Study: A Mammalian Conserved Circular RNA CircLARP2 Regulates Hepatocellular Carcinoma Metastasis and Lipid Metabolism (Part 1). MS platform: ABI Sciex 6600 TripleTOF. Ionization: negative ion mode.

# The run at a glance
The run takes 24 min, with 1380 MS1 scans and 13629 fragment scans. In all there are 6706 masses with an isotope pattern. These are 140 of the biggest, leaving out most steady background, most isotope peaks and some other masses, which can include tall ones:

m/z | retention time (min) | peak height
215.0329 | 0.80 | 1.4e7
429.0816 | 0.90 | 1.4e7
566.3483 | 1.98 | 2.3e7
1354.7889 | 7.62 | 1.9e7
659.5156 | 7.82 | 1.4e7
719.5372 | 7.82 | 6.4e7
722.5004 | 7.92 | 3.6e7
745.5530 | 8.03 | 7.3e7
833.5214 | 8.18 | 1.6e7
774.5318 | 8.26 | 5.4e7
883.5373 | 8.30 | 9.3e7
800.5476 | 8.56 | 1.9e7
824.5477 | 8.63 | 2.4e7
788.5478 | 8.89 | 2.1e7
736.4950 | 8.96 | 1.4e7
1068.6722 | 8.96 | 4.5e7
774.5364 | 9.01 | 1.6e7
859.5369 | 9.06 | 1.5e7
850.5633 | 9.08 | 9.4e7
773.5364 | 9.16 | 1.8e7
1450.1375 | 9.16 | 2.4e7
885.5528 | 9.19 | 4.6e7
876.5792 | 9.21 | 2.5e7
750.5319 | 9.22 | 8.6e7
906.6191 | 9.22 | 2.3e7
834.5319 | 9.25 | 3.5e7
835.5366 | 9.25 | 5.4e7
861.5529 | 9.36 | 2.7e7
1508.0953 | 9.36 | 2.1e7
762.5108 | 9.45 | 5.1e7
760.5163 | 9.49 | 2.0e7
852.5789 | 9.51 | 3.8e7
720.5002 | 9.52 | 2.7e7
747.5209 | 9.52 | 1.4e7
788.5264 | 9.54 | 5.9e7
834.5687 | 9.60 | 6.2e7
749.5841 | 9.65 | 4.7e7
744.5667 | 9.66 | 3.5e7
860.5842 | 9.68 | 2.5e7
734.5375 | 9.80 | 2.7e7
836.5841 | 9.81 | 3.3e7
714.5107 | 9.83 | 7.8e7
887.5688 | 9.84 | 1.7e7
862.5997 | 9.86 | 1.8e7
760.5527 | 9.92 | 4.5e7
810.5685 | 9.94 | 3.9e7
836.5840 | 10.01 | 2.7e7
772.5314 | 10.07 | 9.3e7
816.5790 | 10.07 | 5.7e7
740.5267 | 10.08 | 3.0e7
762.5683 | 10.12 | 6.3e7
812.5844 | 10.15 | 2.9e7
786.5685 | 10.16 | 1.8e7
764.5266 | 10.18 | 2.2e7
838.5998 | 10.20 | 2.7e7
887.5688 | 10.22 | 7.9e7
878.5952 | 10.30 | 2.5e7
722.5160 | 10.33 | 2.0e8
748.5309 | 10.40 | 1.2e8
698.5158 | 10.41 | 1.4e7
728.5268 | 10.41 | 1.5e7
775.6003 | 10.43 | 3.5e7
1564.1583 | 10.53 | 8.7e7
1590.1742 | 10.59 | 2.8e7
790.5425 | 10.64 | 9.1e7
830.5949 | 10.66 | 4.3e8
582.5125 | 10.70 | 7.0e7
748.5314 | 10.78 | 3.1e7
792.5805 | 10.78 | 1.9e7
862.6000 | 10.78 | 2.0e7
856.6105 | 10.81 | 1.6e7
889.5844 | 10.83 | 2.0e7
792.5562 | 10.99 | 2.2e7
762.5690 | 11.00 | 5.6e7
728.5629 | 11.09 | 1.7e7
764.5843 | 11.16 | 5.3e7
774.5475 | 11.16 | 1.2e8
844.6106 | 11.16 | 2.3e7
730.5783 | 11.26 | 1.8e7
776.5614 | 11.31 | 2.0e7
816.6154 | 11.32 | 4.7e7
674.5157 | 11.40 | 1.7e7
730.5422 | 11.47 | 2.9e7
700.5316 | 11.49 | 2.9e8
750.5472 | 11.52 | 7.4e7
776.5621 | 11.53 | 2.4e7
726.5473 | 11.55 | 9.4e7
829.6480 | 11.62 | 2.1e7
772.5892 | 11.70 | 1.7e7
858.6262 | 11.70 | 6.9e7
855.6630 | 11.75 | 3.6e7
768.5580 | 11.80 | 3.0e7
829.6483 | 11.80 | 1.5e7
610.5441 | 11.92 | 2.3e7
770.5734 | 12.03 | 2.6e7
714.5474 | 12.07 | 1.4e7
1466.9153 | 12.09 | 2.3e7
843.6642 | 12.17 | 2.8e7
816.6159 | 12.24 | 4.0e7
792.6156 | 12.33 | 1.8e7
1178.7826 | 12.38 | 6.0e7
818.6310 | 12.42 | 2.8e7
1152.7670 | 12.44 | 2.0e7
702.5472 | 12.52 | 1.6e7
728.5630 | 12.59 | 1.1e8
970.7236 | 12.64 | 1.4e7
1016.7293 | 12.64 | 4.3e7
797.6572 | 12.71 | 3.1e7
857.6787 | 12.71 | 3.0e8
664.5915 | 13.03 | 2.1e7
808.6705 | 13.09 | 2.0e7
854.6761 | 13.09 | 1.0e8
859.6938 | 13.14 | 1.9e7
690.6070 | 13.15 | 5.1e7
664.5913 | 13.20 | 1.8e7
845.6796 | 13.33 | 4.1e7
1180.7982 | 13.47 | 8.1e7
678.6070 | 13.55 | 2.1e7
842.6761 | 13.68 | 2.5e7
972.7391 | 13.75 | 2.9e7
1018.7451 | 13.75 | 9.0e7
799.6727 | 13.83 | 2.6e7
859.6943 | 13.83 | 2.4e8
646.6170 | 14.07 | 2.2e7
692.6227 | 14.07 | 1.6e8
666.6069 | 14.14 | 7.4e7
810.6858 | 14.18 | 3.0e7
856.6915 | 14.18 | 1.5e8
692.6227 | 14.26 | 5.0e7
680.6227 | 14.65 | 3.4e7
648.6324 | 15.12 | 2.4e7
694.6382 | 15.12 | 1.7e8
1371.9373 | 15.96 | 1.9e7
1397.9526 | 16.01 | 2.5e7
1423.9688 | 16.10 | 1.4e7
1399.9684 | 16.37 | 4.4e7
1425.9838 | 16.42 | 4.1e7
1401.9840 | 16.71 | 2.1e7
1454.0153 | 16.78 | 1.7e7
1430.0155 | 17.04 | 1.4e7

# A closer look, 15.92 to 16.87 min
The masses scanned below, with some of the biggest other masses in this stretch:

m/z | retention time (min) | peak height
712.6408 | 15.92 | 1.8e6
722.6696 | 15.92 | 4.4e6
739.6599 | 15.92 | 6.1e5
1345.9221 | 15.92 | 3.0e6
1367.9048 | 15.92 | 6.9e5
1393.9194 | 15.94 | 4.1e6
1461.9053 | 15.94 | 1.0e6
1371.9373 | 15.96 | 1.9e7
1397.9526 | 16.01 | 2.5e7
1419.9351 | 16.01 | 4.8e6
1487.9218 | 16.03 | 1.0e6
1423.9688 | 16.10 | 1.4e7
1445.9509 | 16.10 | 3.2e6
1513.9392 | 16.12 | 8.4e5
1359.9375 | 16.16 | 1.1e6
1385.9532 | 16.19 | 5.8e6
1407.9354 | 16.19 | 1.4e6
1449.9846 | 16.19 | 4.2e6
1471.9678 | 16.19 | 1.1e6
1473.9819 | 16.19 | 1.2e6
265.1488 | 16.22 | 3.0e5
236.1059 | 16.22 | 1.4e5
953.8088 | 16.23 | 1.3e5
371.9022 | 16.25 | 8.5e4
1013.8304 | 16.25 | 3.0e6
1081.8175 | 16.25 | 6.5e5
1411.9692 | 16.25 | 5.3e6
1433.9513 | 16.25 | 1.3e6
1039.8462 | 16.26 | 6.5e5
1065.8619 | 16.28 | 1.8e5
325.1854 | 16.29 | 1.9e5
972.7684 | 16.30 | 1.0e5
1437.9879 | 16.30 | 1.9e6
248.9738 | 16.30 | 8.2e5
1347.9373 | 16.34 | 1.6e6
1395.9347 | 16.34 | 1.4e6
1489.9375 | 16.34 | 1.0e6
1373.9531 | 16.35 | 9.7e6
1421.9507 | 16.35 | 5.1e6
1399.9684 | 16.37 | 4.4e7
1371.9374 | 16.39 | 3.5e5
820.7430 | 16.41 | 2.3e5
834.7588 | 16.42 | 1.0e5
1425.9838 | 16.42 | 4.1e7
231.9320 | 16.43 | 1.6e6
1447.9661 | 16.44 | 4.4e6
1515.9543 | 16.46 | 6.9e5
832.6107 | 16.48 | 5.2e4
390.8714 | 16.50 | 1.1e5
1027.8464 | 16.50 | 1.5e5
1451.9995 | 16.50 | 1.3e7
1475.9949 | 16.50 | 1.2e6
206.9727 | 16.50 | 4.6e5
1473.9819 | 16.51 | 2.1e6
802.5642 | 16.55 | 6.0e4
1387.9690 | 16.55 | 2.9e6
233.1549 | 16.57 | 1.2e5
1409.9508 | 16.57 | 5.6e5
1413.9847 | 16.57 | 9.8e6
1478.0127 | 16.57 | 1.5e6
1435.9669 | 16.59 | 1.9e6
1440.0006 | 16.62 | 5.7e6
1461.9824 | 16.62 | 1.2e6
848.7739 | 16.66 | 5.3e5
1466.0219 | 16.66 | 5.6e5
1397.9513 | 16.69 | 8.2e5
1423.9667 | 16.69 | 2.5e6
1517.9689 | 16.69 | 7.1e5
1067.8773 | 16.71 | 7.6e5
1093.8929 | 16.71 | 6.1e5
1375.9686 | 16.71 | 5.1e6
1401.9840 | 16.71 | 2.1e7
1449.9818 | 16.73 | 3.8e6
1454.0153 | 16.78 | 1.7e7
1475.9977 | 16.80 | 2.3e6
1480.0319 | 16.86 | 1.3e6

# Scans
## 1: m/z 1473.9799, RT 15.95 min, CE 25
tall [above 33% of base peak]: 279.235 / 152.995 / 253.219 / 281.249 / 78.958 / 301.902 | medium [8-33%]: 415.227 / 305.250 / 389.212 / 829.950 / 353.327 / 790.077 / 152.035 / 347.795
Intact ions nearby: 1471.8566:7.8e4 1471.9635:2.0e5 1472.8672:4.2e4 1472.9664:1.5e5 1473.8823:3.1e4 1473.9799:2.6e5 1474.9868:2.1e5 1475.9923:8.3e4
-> A weak lead: CL 74:10, C83H142O17P2, [M-H]-. What was isolated is the M+2 isotope of that ion. Confidence 0.50.

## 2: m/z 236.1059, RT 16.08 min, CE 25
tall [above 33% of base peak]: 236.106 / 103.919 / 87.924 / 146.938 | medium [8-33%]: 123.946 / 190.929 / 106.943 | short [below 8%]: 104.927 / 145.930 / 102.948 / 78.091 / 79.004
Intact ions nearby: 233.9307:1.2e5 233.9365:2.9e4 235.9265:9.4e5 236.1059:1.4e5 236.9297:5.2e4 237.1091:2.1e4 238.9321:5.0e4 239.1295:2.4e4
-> Reads as inorganic or metal-containing ion. Confidence 0.80. The spectrum may be mixed.

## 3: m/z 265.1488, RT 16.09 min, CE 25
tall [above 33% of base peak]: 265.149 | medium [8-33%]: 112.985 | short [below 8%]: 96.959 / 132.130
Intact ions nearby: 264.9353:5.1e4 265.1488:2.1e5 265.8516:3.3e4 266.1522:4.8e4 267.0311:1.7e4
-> Tentative composition C12H25O4S-.

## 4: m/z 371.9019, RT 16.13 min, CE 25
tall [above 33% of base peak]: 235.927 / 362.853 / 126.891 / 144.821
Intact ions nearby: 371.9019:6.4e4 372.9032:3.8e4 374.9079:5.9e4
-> Reads as inorganic or metal-containing ion. Confidence 0.65.

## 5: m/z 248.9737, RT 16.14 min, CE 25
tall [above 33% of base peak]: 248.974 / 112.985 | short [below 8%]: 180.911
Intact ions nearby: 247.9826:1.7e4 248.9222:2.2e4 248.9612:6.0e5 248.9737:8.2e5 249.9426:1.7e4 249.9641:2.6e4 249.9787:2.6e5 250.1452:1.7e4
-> Reads as inorganic or metal-containing ion. Confidence 0.80.

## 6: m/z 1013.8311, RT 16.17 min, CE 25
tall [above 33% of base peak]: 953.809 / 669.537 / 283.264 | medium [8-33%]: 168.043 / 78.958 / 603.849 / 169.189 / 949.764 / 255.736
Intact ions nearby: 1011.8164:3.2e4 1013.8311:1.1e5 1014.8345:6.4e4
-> Likely formula C57H113N2O7P ([M+HCOO]-, ion C58H114N2O9P-). Confidence 0.88. Likely class: Sphingolipids.
Structure candidates for C57H113N2O7P [M+HCOO]-, most likely first:
CCCCCCCCCCCCCC=CC(OC(=O)CCCCCCCCCCCCCCCCC)C(COP(=O)([O-])OCC[N+](C)(C)C)NC(=O)CCCCCCCCCCCCCCC, p=23%
CCCCCCCCCCCC=CC(OC(=O)CCCCCCCCCCCCCCCCC)C(COP(=O)([O-])OCC[N+](C)(C)C)NC(=O)CCCCCCCCCCCCCCCCC, p=11%
CCCCCCCCCCCCC=CC(OC(=O)CCCCCCCCCCCCCCCCC)C(COP(=O)([O-])OCC[N+](C)(C)C)NC(=O)CCCCCCCCCCCCCCCC, p=3%
something else, p=63%
Assigned peaks:
168.043: C4H11NO4P-
669.537: C38H74N2O5P-
949.764: C57H106O8P-
953.809: C56H110N2O7P- loss of C2H4O2

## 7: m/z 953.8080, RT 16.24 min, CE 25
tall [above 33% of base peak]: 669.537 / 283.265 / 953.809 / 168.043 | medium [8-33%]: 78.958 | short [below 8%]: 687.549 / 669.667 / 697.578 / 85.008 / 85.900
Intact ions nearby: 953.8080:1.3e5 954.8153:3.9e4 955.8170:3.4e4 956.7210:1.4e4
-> Comes out with scan 6, whose fragments include this mass, so it may be a piece formed before the scan. Going by this scan only: Tentative composition C56H110N2O7P-. This ion alone may not settle the call. Confidence 0.57.
Assigned peaks:
168.043: C4H11NO4P-
283.265: C18H35O2-
669.537: C38H74N2O5P-
669.667: C45H85N2O-
687.549: C38H76N2O6P-
953.809: C56H110N2O7P- precursor

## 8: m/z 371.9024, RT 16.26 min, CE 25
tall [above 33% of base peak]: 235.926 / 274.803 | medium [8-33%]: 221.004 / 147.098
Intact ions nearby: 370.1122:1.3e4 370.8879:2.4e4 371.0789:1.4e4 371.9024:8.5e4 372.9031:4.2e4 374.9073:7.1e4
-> Reads as inorganic or metal-containing ion. Confidence 0.65.

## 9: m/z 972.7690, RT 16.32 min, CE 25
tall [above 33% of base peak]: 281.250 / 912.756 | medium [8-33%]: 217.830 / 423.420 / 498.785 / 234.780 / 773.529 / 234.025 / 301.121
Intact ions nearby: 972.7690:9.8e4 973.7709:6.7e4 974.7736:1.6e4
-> Composition C55H107NO10P-; not identified further. This scan alone may not settle the call.

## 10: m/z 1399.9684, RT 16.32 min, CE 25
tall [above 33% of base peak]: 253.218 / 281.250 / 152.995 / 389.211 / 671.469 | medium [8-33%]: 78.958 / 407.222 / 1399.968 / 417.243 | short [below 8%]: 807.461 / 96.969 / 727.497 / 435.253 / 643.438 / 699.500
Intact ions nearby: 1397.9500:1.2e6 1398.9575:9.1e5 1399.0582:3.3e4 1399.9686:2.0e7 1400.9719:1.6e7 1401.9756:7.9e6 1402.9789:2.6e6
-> Tentative composition C77H141O17P2-. This scan alone may not settle the call. Confidence 0.69.
Assigned peaks:
152.995: C3H6O5P-
253.218: C16H29O2-
281.250: C18H33O2-
389.211: C19H34O6P-
407.222: C19H36O7P-
417.243: C21H38O6P-
1399.968: C77H141O17P2- precursor

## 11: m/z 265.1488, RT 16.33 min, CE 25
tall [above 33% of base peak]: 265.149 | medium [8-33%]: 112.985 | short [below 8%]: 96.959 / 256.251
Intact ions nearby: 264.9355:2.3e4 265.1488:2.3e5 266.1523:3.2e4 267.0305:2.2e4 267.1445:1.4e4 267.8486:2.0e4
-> Tentative composition C12H25O4S-.

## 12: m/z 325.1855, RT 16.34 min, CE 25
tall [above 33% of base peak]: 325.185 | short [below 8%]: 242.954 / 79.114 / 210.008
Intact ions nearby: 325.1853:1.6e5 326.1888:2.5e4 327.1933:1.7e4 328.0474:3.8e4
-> Tentative composition C18H29O3S-.

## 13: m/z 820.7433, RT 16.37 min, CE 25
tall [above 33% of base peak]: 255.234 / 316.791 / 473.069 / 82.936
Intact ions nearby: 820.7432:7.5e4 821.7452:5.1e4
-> Tentative composition C51H98NO6-. Much of the strong signal is not assigned to this ion.

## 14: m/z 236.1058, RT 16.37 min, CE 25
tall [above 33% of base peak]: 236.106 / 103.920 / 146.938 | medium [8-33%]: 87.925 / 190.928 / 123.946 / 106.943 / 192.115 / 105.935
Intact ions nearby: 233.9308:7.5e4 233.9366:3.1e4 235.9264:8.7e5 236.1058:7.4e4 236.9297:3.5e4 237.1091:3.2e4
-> Reads as inorganic or metal-containing ion. Confidence 0.80. The spectrum may be mixed.

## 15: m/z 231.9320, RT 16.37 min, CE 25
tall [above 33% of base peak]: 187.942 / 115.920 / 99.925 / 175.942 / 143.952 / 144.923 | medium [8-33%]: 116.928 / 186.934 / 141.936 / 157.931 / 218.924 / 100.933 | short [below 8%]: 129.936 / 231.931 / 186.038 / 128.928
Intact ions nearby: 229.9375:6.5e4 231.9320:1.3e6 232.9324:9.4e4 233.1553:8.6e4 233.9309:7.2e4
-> Reads as inorganic or metal-containing ion. Confidence 0.80.

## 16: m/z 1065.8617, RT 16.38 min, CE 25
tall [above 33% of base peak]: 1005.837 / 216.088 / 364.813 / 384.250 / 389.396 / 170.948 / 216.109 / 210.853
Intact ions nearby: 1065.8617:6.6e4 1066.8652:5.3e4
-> Composition C62H118N2O9P-; not identified further. This scan alone may not settle the call.

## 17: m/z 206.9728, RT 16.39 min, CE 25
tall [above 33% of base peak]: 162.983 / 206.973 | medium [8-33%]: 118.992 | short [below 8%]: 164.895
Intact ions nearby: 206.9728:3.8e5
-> Reads as inorganic or metal-containing ion. Confidence 0.80.

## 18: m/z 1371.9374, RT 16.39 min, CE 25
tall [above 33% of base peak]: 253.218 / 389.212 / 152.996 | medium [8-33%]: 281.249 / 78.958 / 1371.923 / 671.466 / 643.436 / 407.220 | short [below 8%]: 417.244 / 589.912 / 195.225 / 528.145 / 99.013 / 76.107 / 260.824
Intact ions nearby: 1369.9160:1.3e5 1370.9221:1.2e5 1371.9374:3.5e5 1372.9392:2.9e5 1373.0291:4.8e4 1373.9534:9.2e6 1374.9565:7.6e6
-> Tentative composition C75H137O17P2-. Confidence 0.61.
Assigned peaks:
152.996: C3H6O5P-
253.218: C16H29O2-
281.249: C18H33O2-
389.212: C19H34O6P-
417.244: C28H33O3-
1371.923: C75H137O17P2- precursor

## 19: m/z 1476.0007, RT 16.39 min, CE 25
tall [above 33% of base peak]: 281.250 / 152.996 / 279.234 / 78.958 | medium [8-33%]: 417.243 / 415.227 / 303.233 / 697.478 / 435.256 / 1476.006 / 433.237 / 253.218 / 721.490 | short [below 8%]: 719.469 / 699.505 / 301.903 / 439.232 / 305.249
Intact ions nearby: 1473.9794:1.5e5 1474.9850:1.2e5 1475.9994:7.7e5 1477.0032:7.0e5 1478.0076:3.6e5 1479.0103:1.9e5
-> Tentative composition C83H145O17P2-. Confidence 0.80. Likely class: Glycerophospholipids.
Assigned peaks:
152.996: C3H6O5P-
253.218: C16H29O2-
279.234: C18H31O2-
281.250: C18H33O2-
303.233: C20H31O2-
305.249: C20H33O2-
415.227: C21H36O6P-
417.243: C21H38O6P-
433.237: C21H38O7P-
435.256: C28H35O4-
1476.006: C83H145O17P2- precursor

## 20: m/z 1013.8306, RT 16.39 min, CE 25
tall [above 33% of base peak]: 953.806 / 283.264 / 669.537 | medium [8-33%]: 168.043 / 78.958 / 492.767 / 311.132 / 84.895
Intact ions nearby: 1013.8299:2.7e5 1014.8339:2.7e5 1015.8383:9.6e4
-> Likely formula C57H113N2O7P ([M+HCOO]-, ion C58H114N2O9P-). Confidence 0.89. Likely class: Sphingolipids.
Structure candidates for C57H113N2O7P [M+HCOO]-, most likely first:
CCCCCCCCCCCCCC=CC(OC(=O)CCCCCCCCCCCCCCCCC)C(COP(=O)([O-])OCC[N+](C)(C)C)NC(=O)CCCCCCCCCCCCCCC, p=23%
CCCCCCCCCCCC=CC(OC(=O)CCCCCCCCCCCCCCCCC)C(COP(=O)([O-])OCC[N+](C)(C)C)NC(=O)CCCCCCCCCCCCCCCCC, p=11%
CCCCCCCCCCCCC=CC(OC(=O)CCCCCCCCCCCCCCCCC)C(COP(=O)([O-])OCC[N+](C)(C)C)NC(=O)CCCCCCCCCCCCCCCC, p=3%
something else, p=63%
Assigned peaks:
168.043: C4H11NO4P-
283.264: C18H35O2-
669.537: C38H74N2O5P-
953.806: C56H110N2O7P- loss of C2H4O2

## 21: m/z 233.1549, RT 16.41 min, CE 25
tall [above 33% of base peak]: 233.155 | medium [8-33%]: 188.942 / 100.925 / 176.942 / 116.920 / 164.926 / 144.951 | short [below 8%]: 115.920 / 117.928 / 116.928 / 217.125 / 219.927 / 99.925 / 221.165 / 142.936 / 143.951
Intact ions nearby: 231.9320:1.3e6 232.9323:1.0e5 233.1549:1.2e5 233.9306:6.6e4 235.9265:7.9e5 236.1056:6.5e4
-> Reads as inorganic or metal-containing ion. This scan alone may not settle the call. Confidence 0.78.

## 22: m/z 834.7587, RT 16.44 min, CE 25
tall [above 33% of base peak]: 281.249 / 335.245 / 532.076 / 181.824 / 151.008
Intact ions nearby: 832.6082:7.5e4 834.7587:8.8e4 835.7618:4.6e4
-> Tentative composition C52H100NO6-. Confidence 0.86.
Assigned peaks:
281.249: C18H33O2-
335.245: C17H35O6-

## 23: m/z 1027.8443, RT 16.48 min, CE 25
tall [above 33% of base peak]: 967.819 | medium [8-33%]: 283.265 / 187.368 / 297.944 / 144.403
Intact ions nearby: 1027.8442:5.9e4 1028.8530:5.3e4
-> Tentative composition C60H115O12-. Confidence 0.52.
Assigned peaks:
283.265: C18H35O2-
967.819: C58H111O10- loss of C2H4O2

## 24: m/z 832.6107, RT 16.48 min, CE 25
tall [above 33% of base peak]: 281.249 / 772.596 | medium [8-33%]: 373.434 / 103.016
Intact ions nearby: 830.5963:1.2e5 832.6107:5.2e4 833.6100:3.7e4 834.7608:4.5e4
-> Composition C45H87NO10P-; not identified further. Confidence 0.96. Likely class: Glycerophospholipids.
Assigned peaks:
281.249: C18H33O2-

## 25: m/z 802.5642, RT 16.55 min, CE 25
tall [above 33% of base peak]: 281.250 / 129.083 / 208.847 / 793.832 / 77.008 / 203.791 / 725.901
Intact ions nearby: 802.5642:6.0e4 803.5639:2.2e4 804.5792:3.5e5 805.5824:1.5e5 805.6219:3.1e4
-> Likely formula C43H82NO10P ([M-H]-, ion C43H81NO10P-). Much of the strong signal is not assigned to this ion.

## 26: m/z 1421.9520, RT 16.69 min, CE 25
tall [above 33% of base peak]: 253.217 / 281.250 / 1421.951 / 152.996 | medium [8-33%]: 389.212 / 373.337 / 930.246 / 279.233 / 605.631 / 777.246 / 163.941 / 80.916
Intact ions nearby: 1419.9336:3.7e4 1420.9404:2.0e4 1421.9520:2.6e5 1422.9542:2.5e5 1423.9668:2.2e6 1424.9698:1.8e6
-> Tentative composition C77H140NaO17P2-. This ion alone may not settle the call.

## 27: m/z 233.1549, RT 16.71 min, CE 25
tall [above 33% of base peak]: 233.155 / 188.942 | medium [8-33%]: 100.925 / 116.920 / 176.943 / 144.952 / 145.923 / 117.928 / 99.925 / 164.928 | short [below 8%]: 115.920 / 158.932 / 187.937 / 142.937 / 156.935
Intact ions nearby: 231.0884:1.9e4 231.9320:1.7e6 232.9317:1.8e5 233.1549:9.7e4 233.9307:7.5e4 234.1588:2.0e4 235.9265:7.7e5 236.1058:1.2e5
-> Reads as inorganic or metal-containing ion. Confidence 0.80. The spectrum may be mixed.

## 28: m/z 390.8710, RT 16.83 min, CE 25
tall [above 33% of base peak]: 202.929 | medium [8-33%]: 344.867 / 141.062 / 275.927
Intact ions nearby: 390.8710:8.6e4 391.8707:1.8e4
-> Reads as inorganic or metal-containing ion. Confidence 0.65.

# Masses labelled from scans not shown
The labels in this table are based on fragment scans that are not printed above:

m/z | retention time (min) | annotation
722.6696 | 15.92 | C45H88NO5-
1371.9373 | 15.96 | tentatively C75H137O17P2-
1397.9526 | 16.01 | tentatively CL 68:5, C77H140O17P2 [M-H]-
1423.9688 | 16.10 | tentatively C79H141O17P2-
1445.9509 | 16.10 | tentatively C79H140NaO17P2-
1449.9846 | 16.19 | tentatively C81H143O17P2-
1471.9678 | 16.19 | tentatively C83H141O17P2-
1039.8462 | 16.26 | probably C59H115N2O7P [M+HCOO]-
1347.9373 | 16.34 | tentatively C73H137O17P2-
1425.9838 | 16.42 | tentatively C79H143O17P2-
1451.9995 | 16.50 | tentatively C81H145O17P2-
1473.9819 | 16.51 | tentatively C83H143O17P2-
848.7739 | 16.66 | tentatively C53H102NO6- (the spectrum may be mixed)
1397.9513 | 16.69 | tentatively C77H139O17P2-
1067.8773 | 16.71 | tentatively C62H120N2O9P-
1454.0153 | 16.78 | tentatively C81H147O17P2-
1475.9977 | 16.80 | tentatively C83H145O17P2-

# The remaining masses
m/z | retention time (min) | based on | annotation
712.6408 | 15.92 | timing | probably [M+Cl]- of the molecule that gives 722.6696 (C44H87NO3)
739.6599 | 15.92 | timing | probably [M+NO3]- of the molecule that gives 722.6696 (C44H87NO3)
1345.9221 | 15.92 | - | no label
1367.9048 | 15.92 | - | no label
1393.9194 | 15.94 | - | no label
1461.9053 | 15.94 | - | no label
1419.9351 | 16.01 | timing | probably [M+Na-2H]- of the molecule that gives 1397.9526 (tentatively CL 68:5)
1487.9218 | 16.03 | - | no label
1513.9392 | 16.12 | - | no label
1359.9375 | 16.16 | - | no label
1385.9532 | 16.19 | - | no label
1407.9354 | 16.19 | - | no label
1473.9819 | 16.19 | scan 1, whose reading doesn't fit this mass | no label
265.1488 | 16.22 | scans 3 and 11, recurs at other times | tentatively C12H25O4S- (perhaps background, or a peak's tail)
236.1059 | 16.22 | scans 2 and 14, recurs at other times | probably an inorganic or metal-containing ion (perhaps background, or a peak's tail)
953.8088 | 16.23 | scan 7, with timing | C56H110N2O7P-, probably an in-source fragment of the molecule that gives 1013.8304 (C57H113N2O7P)
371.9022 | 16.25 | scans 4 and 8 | probably an inorganic or metal-containing ion
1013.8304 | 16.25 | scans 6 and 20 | probably C57H113N2O7P [M+HCOO]-
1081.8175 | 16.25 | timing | probably [M+HCOO+HCOONa]- of the molecule that gives 1013.8304 (C57H113N2O7P)
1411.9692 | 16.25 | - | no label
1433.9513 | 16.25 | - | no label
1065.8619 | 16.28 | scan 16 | probably C62H118N2O9P-
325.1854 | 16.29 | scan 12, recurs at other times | tentatively C18H29O3S- (perhaps background, or a peak's tail)
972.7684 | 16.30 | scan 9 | probably C55H107NO10P-
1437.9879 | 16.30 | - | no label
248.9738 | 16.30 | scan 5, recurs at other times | probably an inorganic or metal-containing ion (perhaps background, or a peak's tail)
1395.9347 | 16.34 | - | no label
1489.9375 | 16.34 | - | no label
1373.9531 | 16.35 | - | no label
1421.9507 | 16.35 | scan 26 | tentatively C77H140NaO17P2-
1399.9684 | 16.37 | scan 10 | tentatively C77H141O17P2-
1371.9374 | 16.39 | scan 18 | tentatively C75H137O17P2-
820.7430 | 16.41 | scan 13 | tentatively C51H98NO6- (the spectrum may be mixed)
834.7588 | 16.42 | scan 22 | tentatively C52H100NO6-
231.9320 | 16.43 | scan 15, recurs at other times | probably an inorganic or metal-containing ion (perhaps background, or a peak's tail)
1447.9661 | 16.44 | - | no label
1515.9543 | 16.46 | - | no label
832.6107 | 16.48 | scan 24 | C45H87NO10P-
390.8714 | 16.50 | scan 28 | probably an inorganic or metal-containing ion
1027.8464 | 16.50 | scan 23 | tentatively C60H115O12-
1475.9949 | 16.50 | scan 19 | tentatively C83H145O17P2-
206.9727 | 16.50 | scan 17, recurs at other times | probably an inorganic or metal-containing ion (perhaps background, or a peak's tail)
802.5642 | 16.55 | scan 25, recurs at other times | probably C43H82NO10P [M-H]- (the spectrum may be mixed) (perhaps background, or a peak's tail)
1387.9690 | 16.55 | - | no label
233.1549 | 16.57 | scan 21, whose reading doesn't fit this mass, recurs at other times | no label (perhaps background, or a peak's tail)
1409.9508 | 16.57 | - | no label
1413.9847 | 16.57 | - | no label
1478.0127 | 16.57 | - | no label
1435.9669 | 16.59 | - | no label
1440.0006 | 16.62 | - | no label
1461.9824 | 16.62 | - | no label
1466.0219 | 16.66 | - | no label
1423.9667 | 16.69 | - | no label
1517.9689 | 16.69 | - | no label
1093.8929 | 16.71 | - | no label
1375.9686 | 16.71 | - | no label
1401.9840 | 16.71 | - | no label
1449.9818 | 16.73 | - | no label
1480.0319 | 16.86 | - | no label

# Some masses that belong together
- At 15.92 min, 3 masses probably come from one molecule, C44H87NO3: 722.6696 [M+HCOO]-, 712.6408 [M+Cl]- and 739.6599 [M+NO3]-.
- At 16.01 min, 2 masses probably come from one molecule, tentatively CL 68:5 (C77H140O17P2): 1397.9526 [M-H]- and 1419.9351 [M+Na-2H]-.
- At 16.25 min, 3 masses probably come from one molecule, C57H113N2O7P: 1013.8304 [M+HCOO]-, 1081.8175 [M+HCOO+HCOONa]- and 953.8088 fragment.